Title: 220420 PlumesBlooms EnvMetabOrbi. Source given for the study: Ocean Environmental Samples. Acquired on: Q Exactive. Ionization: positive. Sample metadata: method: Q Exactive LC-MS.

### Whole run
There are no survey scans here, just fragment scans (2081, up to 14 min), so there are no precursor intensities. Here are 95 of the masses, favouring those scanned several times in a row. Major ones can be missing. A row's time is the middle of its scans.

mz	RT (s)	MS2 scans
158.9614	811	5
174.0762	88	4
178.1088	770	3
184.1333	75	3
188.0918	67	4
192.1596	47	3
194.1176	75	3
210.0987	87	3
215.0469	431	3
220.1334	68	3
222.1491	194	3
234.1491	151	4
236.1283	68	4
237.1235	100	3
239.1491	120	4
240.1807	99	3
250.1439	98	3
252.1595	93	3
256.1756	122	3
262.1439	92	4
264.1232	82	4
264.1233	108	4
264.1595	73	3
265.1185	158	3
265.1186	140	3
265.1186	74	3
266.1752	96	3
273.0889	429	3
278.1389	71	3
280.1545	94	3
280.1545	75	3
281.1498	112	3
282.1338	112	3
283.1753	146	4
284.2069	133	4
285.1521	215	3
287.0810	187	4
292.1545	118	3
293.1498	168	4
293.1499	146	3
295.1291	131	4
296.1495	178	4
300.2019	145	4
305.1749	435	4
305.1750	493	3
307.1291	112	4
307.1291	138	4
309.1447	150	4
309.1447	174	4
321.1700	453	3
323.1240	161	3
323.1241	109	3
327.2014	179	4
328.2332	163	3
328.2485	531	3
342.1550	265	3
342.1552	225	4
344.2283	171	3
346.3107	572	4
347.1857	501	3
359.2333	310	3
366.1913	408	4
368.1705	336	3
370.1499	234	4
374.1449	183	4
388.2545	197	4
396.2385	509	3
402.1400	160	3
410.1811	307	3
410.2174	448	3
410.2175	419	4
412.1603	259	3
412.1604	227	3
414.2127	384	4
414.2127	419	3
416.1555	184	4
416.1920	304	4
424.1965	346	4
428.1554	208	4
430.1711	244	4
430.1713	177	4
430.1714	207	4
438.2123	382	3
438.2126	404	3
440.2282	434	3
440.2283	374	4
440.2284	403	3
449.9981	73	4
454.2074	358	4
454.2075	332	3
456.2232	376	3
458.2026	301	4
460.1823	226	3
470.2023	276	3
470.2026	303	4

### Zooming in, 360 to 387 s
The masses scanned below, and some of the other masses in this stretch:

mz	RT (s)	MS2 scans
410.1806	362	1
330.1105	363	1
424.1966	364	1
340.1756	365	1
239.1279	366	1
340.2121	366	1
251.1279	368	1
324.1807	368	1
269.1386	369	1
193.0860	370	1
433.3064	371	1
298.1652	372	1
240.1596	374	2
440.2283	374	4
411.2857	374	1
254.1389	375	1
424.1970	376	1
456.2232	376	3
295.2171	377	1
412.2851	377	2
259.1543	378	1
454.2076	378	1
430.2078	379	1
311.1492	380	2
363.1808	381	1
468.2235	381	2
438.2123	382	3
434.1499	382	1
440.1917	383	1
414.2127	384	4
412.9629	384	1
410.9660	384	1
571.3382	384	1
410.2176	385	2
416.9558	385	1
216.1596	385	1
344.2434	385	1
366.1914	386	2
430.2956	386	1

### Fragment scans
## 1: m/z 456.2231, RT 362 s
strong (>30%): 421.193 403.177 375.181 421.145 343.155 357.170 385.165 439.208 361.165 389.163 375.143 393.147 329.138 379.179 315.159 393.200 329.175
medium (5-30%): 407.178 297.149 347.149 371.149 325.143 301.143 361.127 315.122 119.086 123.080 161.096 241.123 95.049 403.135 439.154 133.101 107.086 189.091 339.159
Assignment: The ion is C22H34NO9+. (p = 0.98).
Annotated peaks:
  385.165 C22H25O6+
  375.181 C21H27O6+
  371.149 C21H23O6+
  361.165 C20H25O6+
  357.170 C21H25O5+
  347.149 C19H23O6+
  343.155 C20H23O5+
  339.159 C21H23O4+
  329.175 C20H25O4+
  329.138 C19H21O5+
  325.143 C20H21O4+
  315.159 C19H23O4+
  297.149 C19H21O3+
  241.123 C16H17O2+
  189.091 C12H13O2+
  161.096 C11H13O+
  133.101 C10H13+
  123.080 C8H11O+
  119.086 C9H11+
  107.086 C8H11+
  95.049 C6H7O+

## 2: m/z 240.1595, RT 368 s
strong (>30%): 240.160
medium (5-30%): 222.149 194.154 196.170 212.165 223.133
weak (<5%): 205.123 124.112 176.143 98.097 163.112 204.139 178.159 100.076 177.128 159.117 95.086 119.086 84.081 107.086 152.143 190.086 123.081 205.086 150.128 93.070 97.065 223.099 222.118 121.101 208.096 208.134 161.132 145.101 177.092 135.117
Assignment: The ion is C13H22NO3+. (p = 1.00).
Annotated peaks:
  240.160 precursor
  223.133 C13H19O3+ (NH3 lost)
  222.149 C13H20NO2+ (H2O lost)
  212.165 C12H22NO2+ (CO lost)
  208.134 C12H18NO2+ (CH4O lost)
  205.123 C13H17O2+ (H2O + NH3 lost)
  204.139 C13H18NO+ (2 H2O lost)
  196.170 C12H22NO+ (CO2 lost)
  194.154 C12H20NO+ (CH2O2 lost)
  178.159 C12H20N+ (CH2O3 lost)
  177.128 C12H17O+ (CH5NO2 lost)
  177.092 C11H13O2+
  176.143 C12H18N+ (CH2O2 + H2O lost)
  163.112 C11H15O+ (C2H7NO2 lost)
  161.132 C12H17+ (CH5NO3 lost)
  159.117 C12H15+
  152.143 C10H18N+ (C3H4O3 lost)
  150.128 C10H16N+ (C3H6O3 lost)
  145.101 C11H13+
  135.117 C10H15+
  124.112 C8H14N+
  123.081 C8H11O+
  121.101 C9H13+
  119.086 C9H11+
  107.086 C8H11+
  100.076 C5H10NO+
  98.097 C6H12N+
  97.065 C6H9O+
  95.086 C7H11+
  93.070 C7H9+
  84.081 C5H10N+

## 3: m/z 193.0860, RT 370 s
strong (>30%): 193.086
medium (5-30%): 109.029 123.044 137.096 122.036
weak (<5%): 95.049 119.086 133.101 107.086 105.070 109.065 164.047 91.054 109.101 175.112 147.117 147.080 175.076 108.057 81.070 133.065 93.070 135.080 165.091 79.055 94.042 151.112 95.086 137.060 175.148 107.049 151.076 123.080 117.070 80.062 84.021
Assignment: The ion is C11H13O3+. (p = 1.00).
Annotated peaks:
  193.086 precursor
  175.076 C11H11O2+ (H2O lost)
  165.091 C10H13O2+ (CO lost)
  164.047 C9H8O3+•
  151.076 C9H11O2+ (C2H2O lost)
  147.080 C10H11O+ (CH2O2 lost)
  137.096 C9H13O+ (C2O2 lost)
  137.060 C8H9O2+ (C3H4O lost)
  135.080 C9H11O+ (C2H2O2 lost)
  133.065 C9H9O+ (C2H4O2 lost)
  123.080 C8H11O+ (C3H2O2 lost)
  123.044 C7H7O2+ (C4H6O lost)
  122.036 C7H6O2+•
  119.086 C9H11+ (C2H2O3 lost)
  117.070 C9H9+ (C2H4O3 lost)
  109.101 C8H13+ (C3O3 lost)
  109.065 C7H9O+ (C4H4O2 lost)
  109.029 C6H5O2+ (C5H8O lost)
  108.057 C7H8O+•
  107.086 C8H11+ (C3H2O3 lost)
  107.049 C7H7O+ (C4H6O2 lost)
  105.070 C8H9+ (C3H4O3 lost)
  95.086 C7H11+ (C4H2O3 lost)
  95.049 C6H7O+ (C5H6O2 lost)
  93.070 C7H9+
  91.054 C7H7+
  81.070 C6H9+
  79.055 C6H7+

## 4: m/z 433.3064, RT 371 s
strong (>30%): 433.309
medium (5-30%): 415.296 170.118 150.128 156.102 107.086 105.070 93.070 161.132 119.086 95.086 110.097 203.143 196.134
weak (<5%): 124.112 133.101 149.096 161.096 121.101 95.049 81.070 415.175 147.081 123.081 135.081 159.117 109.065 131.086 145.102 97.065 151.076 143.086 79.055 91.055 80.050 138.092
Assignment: The ion is C25H41N2O4+. (p = 0.99).
Annotated peaks:
  433.309 precursor
  415.296 C25H39N2O3+ (H2O lost)
  203.143 C14H19O+
  196.134 C11H18NO2+
  170.118 C9H16NO2+
  161.132 C12H17+
  161.096 C11H13O+
  159.117 C12H15+
  156.102 C8H14NO2+
  151.076 C9H11O2+
  150.128 C10H16N+
  149.096 C10H13O+
  147.081 C10H11O+
  145.102 C11H13+
  143.086 C11H11+
  138.092 C8H12NO+
  135.081 C9H11O+
  133.101 C10H13+
  131.086 C10H11+
  124.112 C8H14N+
  123.081 C8H11O+
  121.101 C9H13+
  119.086 C9H11+
  110.097 C7H12N+
  109.065 C7H9O+
  107.086 C8H11+
  105.070 C8H9+
  97.065 C6H9O+
  95.086 C7H11+
  95.049 C6H7O+
  93.070 C7H9+
  91.055 C7H7+
  81.070 C6H9+
  80.050 C5H6N+
  79.055 C6H7+

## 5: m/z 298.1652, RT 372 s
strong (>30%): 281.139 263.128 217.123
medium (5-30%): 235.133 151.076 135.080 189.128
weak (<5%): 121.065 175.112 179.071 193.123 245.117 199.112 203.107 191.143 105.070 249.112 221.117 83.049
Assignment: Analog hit: Ambrosic acid | C=C(C(=O)O)C1CC2(C)C(=O)CCC23OC1CC3C | [M+NH4]+ | delta +15.9949 | +O. So [M+NH4]+ of C15H20O5. The scaffold is a hypothesis.
Annotated peaks:
  281.139 C15H21O5+ (NH3 lost)
  263.128 C15H19O4+ (H2O + NH3 lost)
  245.117 C15H17O3+ (2 H2O + NH3 lost)
  235.133 C14H19O3+ (CH5NO2 lost)
  217.123 C14H17O2+
  203.107 C13H15O2+
  199.112 C14H15O+
  193.123 C12H17O2+
  191.143 C13H19O+
  189.128 C13H17O+
  179.071 C10H11O3+
  175.112 C12H15O+
  135.080 C9H11O+
  121.065 C8H9O+
  105.070 C8H9+

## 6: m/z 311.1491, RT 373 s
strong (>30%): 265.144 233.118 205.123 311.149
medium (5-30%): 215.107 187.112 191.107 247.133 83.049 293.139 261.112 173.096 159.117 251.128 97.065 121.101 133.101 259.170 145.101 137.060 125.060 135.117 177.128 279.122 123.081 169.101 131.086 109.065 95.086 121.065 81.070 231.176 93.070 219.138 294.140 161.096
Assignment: Likely formula C16H22O6 ([M+H]+, ion C16H23O6+). (p = 0.97).
Annotated peaks:
  311.149 precursor
  293.139 C16H21O5+ (H2O lost)
  265.144 C15H21O4+ (CH2O2 lost)
  261.112 C15H17O4+
  251.128 C14H19O4+ (C2H4O2 lost)
  247.133 C15H19O3+ (CH2O2 + H2O lost)
  233.118 C14H17O3+ (C2H6O3 lost)
  219.138 C14H19O2+ (C2H4O4 lost)
  215.107 C14H15O2+
  205.123 C13H17O2+
  191.107 C12H15O2+
  187.112 C13H15O+
  177.128 C12H17O+
  173.096 C12H13O+
  169.101 C13H13+
  161.096 C11H13O+
  159.117 C12H15+
  145.101 C11H13+
  137.060 C8H9O2+
  135.117 C10H15+
  133.101 C10H13+
  131.086 C10H11+
  125.060 C7H9O2+
  123.081 C8H11O+
  121.101 C9H13+
  121.065 C8H9O+
  109.065 C7H9O+
  97.065 C6H9O+
  95.086 C7H11+
  93.070 C7H9+
  83.049 C5H7O+
  81.070 C6H9+

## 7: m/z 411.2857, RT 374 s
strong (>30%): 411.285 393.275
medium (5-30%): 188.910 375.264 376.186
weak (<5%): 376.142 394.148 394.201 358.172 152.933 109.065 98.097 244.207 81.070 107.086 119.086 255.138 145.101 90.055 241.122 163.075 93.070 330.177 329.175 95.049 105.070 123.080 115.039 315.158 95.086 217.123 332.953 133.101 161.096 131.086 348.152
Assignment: Likely formula C22H38N2O5 ([M+H]+, ion C22H39N2O5+). (p = 0.83).
Annotated peaks:
  411.285 precursor
  393.275 C22H37N2O4+ (H2O lost)
  375.264 C22H35N2O3+ (2 H2O lost)
  244.207 C17H26N+
  217.123 C14H17O2+
  163.075 C10H11O2+
  161.096 C11H13O+
  145.101 C11H13+
  133.101 C10H13+
  131.086 C10H11+
  123.080 C8H11O+
  119.086 C9H11+
  115.039 C5H7O3+
  109.065 C7H9O+
  107.086 C8H11+
  105.070 C8H9+
  98.097 C6H12N+
  95.086 C7H11+
  95.049 C6H7O+
  93.070 C7H9+
  90.055 C3H8NO2+
  81.070 C6H9+

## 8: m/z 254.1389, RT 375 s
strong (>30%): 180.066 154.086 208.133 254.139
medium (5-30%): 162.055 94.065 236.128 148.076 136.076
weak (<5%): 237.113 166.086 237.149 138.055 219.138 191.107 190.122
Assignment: Likely formula C13H19NO4 ([M+H]+, ion C13H20NO4+). (p = 0.85).
Annotated peaks:
  254.139 precursor
  237.113 C13H17O4+ (NH3 lost)
  236.128 C13H18NO3+ (H2O lost)
  208.133 C12H18NO2+ (CH2O2 lost)
  180.066 C9H10NO3+ (C4H10O lost)
  154.086 C8H12NO2+
  148.076 C9H10NO+
  136.076 C8H10NO+
  94.065 C6H8N+

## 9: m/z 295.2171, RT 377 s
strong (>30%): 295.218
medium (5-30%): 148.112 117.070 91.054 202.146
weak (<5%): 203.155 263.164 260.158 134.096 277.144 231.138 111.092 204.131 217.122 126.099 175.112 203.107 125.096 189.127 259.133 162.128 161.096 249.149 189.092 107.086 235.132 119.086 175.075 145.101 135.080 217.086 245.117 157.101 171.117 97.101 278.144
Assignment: The ion is C20H27N2+. (p = 0.99).
Annotated peaks:
  295.218 precursor
  203.155 C13H19N2+ (C7H8 lost)
  202.146 C13H18N2+•
  171.117 C13H15+
  162.128 C11H16N+
  157.101 C12H13+
  148.112 C10H14N+
  145.101 C11H13+
  134.096 C9H12N+
  119.086 C9H11+
  117.070 C9H9+
  111.092 C6H11N2+
  107.086 C8H11+
  91.054 C7H7+

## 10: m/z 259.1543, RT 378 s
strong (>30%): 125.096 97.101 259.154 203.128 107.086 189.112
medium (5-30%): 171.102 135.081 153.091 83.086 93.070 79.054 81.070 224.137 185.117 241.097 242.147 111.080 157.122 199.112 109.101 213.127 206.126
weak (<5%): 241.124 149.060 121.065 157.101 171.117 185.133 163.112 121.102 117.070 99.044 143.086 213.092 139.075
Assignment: The ion is C13H23O5+. (p = 1.00).
Annotated peaks:
  259.154 precursor
  203.128 C10H19O4+ (C3H4O lost)
  189.112 C9H17O4+ (C4H6O lost)
  185.117 C10H17O3+ (C3H6O2 lost)
  171.102 C9H15O3+ (C4H8O2 lost)
  163.112 C11H15O+
  157.122 C9H17O2+
  157.101 C12H13+
  153.091 C9H13O2+
  135.081 C9H11O+
  125.096 C8H13O+
  121.102 C9H13+
  121.065 C8H9O+
  111.080 C7H11O+
  109.101 C8H13+
  107.086 C8H11+
  97.101 C7H13+
  93.070 C7H9+
  83.086 C6H11+
  81.070 C6H9+
  79.054 C6H7+

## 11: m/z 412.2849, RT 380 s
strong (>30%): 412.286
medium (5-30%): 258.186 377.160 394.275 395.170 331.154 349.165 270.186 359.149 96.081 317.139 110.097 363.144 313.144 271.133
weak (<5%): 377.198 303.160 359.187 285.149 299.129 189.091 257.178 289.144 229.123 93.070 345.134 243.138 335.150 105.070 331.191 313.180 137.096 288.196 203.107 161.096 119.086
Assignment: The ion is C26H38NO3+. (p = 0.97).
Annotated peaks:
  412.286 precursor
  394.275 C26H36NO2+ (H2O lost)
  313.180 C20H25O3+ (C6H13N lost)
  288.196 C18H26NO2+
  285.149 C18H21O3+
  271.133 C17H19O3+
  270.186 C18H24NO+
  258.186 C17H24NO+
  257.178 C17H23NO+•
  243.138 C16H19O2+
  229.123 C15H17O2+
  203.107 C13H15O2+
  189.091 C12H13O2+
  161.096 C11H13O+
  137.096 C9H13O+
  119.086 C9H11+
  110.097 C7H12N+
  105.070 C8H9+
  96.081 C6H10N+
  93.070 C7H9+

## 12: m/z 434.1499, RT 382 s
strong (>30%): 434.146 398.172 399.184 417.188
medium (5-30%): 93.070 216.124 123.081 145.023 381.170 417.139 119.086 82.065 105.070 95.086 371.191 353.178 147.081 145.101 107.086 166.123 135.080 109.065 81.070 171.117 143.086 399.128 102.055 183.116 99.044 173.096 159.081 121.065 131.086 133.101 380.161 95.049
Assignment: Precursor loses HCl to 398.172. Fragments with one fitting formula: 171.117 C13H15+, 166.123 C10H16NO+, 145.101 C11H13+, 143.086 C11H11+, 135.080 C9H11O+, 133.101 C10H13+, 131.086 C10H11+, 123.081 C8H11O+, 121.065 C8H9O+, 119.086 C9H11+, 109.065 C7H9O+, 107.086 C8H11+, 105.070 C8H9+, 102.055 C4H8NO2+, 99.044 C5H7O2+, 95.086 C7H11+, 95.049 C6H7O+, 93.070 C7H9+, 82.065 C5H8N+, 81.070 C6H9+. No formula scored well. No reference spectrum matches.

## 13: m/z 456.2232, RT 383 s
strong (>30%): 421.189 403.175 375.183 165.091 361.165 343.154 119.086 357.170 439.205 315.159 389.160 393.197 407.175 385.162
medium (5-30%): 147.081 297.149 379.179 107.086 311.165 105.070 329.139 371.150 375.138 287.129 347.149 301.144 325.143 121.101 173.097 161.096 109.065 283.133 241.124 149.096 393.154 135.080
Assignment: Likely formula C22H30O9 ([M+NH4]+, ion C22H34NO9+). (p = 0.98).
Annotated peaks:
  403.175 C22H27O7+ (2 H2O + NH3 lost)
  389.160 C21H25O7+
  371.150 C21H23O6+
  361.165 C20H25O6+
  357.170 C21H25O5+
  347.149 C19H23O6+
  343.154 C20H23O5+
  329.139 C19H21O5+
  325.143 C20H21O4+
  315.159 C19H23O4+
  311.165 C20H23O3+
  297.149 C19H21O3+
  241.124 C16H17O2+
  173.097 C12H13O+
  165.091 C10H13O2+
  161.096 C11H13O+
  149.096 C10H13O+
  147.081 C10H11O+
  135.080 C9H11O+
  121.101 C9H13+
  119.086 C9H11+
  109.065 C7H9O+
  107.086 C8H11+
  105.070 C8H9+

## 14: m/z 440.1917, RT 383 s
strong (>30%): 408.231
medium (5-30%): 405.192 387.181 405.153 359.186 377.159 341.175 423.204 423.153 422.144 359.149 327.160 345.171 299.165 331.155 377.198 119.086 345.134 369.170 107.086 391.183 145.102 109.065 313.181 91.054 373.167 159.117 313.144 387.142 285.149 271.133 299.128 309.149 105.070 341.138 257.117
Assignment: Likely formula C21H26O9 ([M+NH4]+, ion C21H30NO9+). Some main peaks are unassigned, so the spectrum may be mixed.

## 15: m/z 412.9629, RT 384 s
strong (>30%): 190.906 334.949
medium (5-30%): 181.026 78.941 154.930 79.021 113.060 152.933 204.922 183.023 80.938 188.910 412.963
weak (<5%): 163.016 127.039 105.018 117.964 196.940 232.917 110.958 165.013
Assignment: Likely inorganic or metal-containing ion. (p = 0.80)

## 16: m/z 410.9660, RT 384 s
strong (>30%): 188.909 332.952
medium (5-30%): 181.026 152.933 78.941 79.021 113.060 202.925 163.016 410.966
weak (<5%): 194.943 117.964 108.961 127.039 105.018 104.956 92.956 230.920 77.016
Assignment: Likely inorganic or metal-containing ion. (p = 0.80)

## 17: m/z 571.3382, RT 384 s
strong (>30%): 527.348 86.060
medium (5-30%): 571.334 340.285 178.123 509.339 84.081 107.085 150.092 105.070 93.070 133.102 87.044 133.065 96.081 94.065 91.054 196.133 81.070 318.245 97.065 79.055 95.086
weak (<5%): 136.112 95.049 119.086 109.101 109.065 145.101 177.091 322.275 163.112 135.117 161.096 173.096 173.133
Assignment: Likely formula C32H46N2O7 ([M+H]+, ion C32H47N2O7+). (p = 0.85).
Annotated peaks:
  571.334 precursor
  527.348 C31H47N2O5+ (CO2 lost)
  509.339 C31H45N2O4+ (CH2O3 lost)
  340.285 C20H38NO3+
  322.275 C20H36NO2+
  196.133 C11H18NO2+
  178.123 C11H16NO+
  177.091 C11H13O2+
  150.092 C9H12NO+
  145.101 C11H13+
  136.112 C9H14N+
  133.102 C10H13+
  133.065 C9H9O+
  119.086 C9H11+
  109.101 C8H13+
  109.065 C7H9O+
  107.085 C8H11+
  105.070 C8H9+
  97.065 C6H9O+
  96.081 C6H10N+
  95.086 C7H11+
  95.049 C6H7O+
  94.065 C6H8N+
  93.070 C7H9+
  91.054 C7H7+
  87.044 C4H7O2+
  86.060 C4H8NO+
  84.081 C5H10N+
  81.070 C6H9+
  79.055 C6H7+

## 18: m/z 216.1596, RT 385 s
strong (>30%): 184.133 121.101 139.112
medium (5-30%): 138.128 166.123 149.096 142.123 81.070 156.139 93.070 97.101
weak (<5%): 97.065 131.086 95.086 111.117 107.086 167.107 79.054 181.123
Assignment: Likely formula C11H21NO3 ([M+H]+, ion C11H22NO3+). (p = 1.00).
Annotated peaks:
  184.133 C10H18NO2+ (CH4O lost)
  166.123 C10H16NO+
  156.139 C9H18NO+ (C2H4O2 lost)
  149.096 C10H13O+
  142.123 C8H16NO+ (C3H6O2 lost)
  139.112 C9H15O+ (C2H7NO2 lost)
  138.128 C9H16N+ (C2H6O3 lost)
  131.086 C10H11+
  121.101 C9H13+
  97.101 C7H13+
  97.065 C6H9O+
  93.070 C7H9+
  81.070 C6H9+

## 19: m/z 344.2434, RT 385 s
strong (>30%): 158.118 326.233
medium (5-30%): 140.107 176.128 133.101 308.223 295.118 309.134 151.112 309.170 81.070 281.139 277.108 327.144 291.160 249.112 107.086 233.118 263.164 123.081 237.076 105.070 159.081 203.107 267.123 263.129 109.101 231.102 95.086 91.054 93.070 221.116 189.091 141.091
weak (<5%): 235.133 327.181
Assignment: Likely formula C18H33NO5 ([M+H]+, ion C18H34NO5+). (p = 0.86).
Annotated peaks:
  326.233 C18H32NO4+ (H2O lost)
  308.223 C18H30NO3+ (2 H2O lost)
  263.164 C16H23O3+
  189.091 C12H13O2+
  176.128 C8H18NO3+
  159.081 C11H11O+
  158.118 C8H16NO2+
  151.112 C10H15O+
  141.091 C8H13O2+
  140.107 C8H14NO+
  133.101 C10H13+
  123.081 C8H11O+
  109.101 C8H13+
  107.086 C8H11+
  105.070 C8H9+
  95.086 C7H11+
  93.070 C7H9+
  91.054 C7H7+
  81.070 C6H9+

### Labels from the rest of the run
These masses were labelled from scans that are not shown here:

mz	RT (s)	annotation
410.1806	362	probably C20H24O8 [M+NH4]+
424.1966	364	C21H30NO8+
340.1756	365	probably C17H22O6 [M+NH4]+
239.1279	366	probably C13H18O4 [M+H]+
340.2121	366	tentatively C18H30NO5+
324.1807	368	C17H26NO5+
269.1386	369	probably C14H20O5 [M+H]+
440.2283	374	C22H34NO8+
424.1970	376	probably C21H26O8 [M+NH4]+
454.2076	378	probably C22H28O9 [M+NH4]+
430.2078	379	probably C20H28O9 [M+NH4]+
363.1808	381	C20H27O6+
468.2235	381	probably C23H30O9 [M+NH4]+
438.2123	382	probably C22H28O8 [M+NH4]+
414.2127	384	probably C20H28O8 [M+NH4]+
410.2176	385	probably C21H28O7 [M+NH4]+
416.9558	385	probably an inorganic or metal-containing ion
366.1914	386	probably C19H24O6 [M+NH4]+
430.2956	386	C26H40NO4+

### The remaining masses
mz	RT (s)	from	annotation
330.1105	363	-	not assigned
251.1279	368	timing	probably [M+H-H2O]+ of the molecule that gives 269.1386 (C14H20O5)
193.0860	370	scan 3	C11H13O3+
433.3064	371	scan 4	C25H41N2O4+
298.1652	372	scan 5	probably C15H20O5 [M+NH4]+
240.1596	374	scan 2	C13H22NO3+
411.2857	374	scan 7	probably C22H38N2O5 [M+H]+
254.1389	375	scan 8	probably C13H19NO4 [M+H]+
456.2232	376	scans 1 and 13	probably C22H30O9 [M+NH4]+
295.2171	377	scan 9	C20H27N2+
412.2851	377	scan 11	C26H38NO3+
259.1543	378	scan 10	C13H23O5+
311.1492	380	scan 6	probably C16H22O6 [M+H]+
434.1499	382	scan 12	not assigned
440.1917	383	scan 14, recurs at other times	probably C21H26O9 [M+NH4]+ (the spectrum may be mixed) (perhaps background, or a peak's tail)
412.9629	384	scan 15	probably an inorganic or metal-containing ion
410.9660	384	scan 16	probably an inorganic or metal-containing ion
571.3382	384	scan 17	probably C32H46N2O7 [M+H]+
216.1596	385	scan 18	probably C11H21NO3 [M+H]+
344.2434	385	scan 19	probably C18H33NO5 [M+H]+

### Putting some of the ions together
- At 369 s, 2 masses probably come from one molecule, C14H20O5: 269.1386 [M+H]+ and 251.1279 [M+H-H2O]+.